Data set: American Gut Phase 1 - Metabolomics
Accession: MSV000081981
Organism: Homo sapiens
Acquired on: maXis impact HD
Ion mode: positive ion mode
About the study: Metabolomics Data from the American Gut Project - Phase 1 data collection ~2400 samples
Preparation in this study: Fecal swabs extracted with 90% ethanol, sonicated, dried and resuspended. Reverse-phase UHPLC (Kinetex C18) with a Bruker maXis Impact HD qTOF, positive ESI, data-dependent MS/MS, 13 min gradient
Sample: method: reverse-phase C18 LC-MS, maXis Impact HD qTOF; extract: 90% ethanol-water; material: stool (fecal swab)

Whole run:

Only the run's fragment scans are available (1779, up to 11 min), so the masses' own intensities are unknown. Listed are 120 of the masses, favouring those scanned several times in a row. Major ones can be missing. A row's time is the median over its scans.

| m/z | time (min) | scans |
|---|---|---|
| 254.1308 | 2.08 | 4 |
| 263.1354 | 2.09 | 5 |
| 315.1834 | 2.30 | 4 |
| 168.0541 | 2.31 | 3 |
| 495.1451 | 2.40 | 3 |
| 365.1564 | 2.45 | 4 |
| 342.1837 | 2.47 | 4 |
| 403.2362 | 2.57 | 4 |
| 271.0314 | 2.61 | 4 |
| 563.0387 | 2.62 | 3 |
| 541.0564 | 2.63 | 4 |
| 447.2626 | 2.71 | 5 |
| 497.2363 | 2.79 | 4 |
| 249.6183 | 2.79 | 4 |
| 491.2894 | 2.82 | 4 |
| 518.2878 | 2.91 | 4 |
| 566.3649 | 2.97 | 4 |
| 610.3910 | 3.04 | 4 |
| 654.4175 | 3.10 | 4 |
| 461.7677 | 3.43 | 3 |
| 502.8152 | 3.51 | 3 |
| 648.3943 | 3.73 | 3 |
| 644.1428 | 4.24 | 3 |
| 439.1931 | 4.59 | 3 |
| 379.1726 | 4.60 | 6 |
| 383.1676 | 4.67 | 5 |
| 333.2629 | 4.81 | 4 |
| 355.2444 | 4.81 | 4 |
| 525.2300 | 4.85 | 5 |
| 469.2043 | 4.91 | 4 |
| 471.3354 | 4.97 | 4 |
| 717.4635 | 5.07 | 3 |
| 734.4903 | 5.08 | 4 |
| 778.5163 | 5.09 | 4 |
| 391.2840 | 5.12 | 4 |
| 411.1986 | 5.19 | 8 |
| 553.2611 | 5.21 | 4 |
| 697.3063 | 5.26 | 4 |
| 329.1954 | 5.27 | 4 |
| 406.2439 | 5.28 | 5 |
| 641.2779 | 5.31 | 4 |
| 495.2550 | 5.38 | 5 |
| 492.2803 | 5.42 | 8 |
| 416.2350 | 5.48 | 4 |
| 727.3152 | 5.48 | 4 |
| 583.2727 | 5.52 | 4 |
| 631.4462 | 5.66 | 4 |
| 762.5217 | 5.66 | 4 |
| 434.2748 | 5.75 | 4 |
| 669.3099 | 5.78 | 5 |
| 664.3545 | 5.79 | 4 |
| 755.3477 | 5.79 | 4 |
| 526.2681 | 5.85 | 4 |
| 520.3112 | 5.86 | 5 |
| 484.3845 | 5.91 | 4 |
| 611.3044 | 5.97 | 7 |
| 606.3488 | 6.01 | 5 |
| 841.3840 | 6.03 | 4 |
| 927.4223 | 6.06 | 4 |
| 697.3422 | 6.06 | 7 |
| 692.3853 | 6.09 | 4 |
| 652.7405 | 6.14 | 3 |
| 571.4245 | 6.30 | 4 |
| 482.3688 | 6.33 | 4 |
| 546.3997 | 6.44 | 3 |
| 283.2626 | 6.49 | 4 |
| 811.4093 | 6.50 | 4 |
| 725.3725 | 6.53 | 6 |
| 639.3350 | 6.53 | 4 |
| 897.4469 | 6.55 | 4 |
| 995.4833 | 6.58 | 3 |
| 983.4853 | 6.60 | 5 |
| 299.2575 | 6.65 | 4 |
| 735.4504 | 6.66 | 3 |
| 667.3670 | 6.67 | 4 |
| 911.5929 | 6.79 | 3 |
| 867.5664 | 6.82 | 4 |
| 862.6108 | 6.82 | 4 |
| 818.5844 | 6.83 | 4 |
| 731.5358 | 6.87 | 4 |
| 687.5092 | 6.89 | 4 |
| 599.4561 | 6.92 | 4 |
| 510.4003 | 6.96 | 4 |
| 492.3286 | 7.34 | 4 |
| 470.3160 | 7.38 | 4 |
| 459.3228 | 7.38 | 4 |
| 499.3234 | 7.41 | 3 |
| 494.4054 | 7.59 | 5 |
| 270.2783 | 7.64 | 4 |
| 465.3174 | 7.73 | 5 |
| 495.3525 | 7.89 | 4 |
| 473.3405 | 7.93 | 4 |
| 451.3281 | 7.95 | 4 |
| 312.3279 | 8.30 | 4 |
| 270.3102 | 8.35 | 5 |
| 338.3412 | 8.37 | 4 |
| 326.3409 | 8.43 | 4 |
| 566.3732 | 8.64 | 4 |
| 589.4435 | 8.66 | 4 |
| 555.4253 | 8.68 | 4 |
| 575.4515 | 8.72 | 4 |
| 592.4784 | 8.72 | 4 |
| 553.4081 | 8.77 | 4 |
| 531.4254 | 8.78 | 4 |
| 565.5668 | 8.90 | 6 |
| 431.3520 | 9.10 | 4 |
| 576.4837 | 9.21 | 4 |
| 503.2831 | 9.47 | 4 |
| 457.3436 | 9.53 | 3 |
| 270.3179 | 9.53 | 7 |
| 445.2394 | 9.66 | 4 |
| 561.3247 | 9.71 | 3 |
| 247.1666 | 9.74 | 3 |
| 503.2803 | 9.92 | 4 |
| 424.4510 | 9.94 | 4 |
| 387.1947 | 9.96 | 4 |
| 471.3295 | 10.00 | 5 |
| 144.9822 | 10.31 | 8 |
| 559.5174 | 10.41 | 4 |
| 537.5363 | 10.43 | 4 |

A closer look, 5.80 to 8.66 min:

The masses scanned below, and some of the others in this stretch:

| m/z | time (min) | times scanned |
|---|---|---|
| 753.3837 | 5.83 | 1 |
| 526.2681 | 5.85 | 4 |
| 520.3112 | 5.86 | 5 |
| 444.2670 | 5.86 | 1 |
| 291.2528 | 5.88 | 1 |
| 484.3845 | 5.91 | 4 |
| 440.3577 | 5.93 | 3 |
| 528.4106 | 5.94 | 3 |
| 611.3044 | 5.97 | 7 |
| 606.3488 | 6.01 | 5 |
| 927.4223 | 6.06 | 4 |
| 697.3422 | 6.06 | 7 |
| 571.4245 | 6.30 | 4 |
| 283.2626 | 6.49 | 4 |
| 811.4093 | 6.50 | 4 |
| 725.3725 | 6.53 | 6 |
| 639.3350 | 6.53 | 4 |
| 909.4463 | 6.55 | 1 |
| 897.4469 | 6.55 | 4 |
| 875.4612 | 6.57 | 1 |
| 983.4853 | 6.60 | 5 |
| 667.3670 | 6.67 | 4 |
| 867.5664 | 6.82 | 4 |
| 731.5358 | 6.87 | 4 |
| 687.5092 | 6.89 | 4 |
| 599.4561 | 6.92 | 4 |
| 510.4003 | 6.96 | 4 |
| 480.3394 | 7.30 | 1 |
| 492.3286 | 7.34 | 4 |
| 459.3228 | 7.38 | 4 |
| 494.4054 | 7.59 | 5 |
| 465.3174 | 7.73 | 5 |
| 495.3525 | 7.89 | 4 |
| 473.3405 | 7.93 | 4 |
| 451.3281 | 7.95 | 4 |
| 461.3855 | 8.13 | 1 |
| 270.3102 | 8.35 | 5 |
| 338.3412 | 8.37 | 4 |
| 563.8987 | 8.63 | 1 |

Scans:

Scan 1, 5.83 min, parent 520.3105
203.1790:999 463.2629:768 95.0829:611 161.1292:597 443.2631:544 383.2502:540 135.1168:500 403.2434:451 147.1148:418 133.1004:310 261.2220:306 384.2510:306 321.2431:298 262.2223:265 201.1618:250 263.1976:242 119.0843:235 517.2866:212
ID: Composition C25H46NO10+; not identified further. A better scan would help confirm this.

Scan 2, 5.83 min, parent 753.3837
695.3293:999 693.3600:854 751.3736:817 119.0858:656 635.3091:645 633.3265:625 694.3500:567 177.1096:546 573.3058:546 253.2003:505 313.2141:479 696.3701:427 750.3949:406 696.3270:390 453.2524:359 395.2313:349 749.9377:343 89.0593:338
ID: Losses from the precursor: C2H4O2 to 693.3600. Fragments with one fitting formula: 119.0858 C9H11+, 89.0593 C4H9O2+. Possible markers: 89.0593 (polyethylene glycol unit).

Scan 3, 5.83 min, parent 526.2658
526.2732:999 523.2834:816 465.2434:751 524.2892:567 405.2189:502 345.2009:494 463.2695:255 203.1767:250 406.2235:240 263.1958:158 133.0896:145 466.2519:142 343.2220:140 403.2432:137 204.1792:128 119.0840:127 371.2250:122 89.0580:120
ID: Tentative composition C26H40NO10+. This spectrum alone may not be enough to confirm it.

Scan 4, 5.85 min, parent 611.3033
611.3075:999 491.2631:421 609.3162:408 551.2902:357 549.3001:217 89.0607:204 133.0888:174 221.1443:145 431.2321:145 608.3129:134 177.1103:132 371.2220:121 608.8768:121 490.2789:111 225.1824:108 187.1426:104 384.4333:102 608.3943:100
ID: Not annotated.

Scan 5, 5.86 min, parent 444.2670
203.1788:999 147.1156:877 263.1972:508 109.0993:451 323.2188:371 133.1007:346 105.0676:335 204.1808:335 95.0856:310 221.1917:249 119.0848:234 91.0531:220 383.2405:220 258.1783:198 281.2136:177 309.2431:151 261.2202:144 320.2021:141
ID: Tentative composition C23H39O8+. What was isolated is the M+1 isotope of that ion.

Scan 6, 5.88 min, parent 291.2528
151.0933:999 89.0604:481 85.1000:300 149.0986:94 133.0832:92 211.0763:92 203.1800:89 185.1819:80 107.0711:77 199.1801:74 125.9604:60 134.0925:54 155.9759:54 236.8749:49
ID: Composition C16H35O4+; not identified further. A better scan would help confirm this. Much of the strong signal is not assigned to this ion.

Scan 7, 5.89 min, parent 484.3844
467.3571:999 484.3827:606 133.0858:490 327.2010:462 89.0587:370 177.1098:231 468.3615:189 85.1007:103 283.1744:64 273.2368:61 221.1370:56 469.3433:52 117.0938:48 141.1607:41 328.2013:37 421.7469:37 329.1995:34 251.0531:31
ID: [M+NH4]+ of C24H50O8; a weak lead is CCCCCCCCCCOCCOCCOCCOCCOCCOCCOCCO or something close to it. Confidence 0.57.
Assigned peaks:
484.3827 precursor
467.3571 C24H51O8+ (loss of NH3)
327.2010 C14H31O8+
283.1744 C12H27O7+
89.0587 C4H9O2+
85.1007 C6H13+

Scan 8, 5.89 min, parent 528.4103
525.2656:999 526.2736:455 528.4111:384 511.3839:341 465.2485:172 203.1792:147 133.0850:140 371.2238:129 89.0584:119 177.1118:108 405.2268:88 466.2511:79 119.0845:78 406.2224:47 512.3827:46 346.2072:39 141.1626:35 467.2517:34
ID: C26H58NO9+; most likely C26H54O9 as [M+NH4]+. No structure assigned. Much of the strong signal is not assigned to this ion.

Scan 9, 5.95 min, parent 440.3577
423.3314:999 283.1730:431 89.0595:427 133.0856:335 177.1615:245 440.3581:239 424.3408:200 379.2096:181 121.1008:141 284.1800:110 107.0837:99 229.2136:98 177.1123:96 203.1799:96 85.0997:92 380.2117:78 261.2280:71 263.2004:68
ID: C22H50NO7+; most likely C22H46O7 as [M+NH4]+. No structure assigned. Confidence 0.96. Likely class: Organooxygen compounds.
Ranked candidates for C22H46O7 [M+NH4]+:
0.48 CCCCCCCCCCOCCOCCOCCOCCOCCOCCO
0.05 CC(C)CCCCCCCOCCOCCOCCOCCOCCOCCO
0.05 CCCCCC(CCC)COCCOCCOCCOCCOCCOCCO
0.42 none of these
Assigned peaks:
440.3581 precursor
423.3314 C22H47O7+ (loss of NH3)
283.1730 C12H27O7+
203.1799 C15H23+
121.1008 C9H13+
89.0595 C4H9O2+

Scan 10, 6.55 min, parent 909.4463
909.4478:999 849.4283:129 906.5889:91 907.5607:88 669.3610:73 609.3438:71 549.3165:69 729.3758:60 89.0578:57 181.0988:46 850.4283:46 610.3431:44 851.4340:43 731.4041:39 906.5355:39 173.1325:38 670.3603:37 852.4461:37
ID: Composition C44H70NaO18+; not identified further. Confidence 0.94.
Assigned peaks:
909.4478 precursor
851.4340 C42H68NaO16+ (loss of C2H2O2)
849.4283 C44H65O16+
669.3610 C36H54NaO10+
610.3431 C34H51NaO8+•
549.3165 C32H46NaO6+
173.1325 C13H17+

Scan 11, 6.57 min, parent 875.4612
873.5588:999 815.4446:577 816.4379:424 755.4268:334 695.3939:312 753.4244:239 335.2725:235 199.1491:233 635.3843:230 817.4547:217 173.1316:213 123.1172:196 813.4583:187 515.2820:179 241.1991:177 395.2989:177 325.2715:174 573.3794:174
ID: Tentative composition C43H71O18+. A better scan would help confirm this.

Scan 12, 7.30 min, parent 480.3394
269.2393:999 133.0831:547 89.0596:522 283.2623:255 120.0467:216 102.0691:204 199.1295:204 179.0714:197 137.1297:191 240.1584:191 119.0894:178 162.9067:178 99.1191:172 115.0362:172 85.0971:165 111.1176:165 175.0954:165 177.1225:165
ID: Fragments with one fitting formula: 111.1176 C8H15+, 89.0596 C4H9O2+. Possible markers: 89.0596 (polyethylene glycol unit).

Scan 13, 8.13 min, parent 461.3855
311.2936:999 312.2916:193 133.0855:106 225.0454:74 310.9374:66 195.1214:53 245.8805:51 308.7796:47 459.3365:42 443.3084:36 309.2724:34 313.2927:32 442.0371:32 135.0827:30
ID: C26H53O6+; most likely C26H52O6 as [M+H]+. No structure assigned. Confidence 0.96. Likely class: Fatty Acyls.
Ranked candidates for C26H52O6 [M+H]+:
0.49 2-[2-[2-(2-hydroxyethoxy)ethoxy]ethoxy]ethyl octadecanoate, CCCCCCCCCCCCCCCCCC(=O)OCCOCCOCCOCCO
0.51 none of these
Assigned peaks:
311.2936 C20H39O2+
195.1214 C8H19O5+

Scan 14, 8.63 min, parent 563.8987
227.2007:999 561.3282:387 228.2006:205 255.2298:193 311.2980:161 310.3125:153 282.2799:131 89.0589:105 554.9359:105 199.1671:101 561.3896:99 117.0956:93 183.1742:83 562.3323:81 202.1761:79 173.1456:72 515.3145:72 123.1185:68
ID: Fragments with one fitting formula: 89.0589 C4H9O2+.

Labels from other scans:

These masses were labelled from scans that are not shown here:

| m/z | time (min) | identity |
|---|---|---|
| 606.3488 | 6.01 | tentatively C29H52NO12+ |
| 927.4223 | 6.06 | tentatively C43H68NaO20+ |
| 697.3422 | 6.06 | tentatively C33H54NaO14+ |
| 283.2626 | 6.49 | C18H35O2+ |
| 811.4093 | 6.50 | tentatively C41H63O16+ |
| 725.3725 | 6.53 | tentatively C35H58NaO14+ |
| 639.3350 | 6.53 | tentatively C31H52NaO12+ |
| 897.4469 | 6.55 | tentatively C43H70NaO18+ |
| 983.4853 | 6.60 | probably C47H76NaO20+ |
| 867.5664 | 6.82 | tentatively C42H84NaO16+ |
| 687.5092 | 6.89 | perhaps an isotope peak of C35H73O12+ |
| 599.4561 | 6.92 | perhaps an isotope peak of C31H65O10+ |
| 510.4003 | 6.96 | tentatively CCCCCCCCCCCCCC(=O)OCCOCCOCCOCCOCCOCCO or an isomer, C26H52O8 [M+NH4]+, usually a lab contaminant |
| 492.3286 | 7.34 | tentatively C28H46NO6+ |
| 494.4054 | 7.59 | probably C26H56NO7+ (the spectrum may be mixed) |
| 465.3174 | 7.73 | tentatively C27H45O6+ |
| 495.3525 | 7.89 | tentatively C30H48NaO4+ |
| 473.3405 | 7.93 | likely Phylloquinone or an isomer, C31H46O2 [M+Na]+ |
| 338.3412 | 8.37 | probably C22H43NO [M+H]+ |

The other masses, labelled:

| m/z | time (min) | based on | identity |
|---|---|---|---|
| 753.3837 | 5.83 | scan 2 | unknown |
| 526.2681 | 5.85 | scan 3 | tentatively C26H40NO10+ |
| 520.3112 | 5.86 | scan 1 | probably C25H46NO10+ |
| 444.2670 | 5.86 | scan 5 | perhaps an isotope peak of C23H39O8+ |
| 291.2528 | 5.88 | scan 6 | probably C16H35O4+ (the spectrum may be mixed) |
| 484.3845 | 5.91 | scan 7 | tentatively CCCCCCCCCCOCCOCCOCCOCCOCCOCCOCCO or an isomer, C24H50O8 [M+NH4]+, usually a lab contaminant |
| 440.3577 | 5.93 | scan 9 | probably C22H46O7 [M+NH4]+, in a PEG-type series, so probably a contaminant |
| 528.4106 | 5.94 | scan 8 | probably C26H54O9 [M+NH4]+ (the spectrum may be mixed), in a PEG-type series, so probably a contaminant |
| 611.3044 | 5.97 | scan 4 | unknown |
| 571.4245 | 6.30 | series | probably an ethoxylated polymer, one of a series with steps of C2H4O |
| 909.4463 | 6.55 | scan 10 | C44H70NaO18+ |
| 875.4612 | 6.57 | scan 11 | tentatively C43H71O18+ |
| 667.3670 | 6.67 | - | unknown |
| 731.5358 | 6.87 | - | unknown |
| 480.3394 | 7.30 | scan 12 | unknown |
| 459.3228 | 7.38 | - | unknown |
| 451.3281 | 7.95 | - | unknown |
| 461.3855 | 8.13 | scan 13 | probably C26H52O6 [M+H]+ |
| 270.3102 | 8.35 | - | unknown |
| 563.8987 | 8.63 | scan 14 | unknown |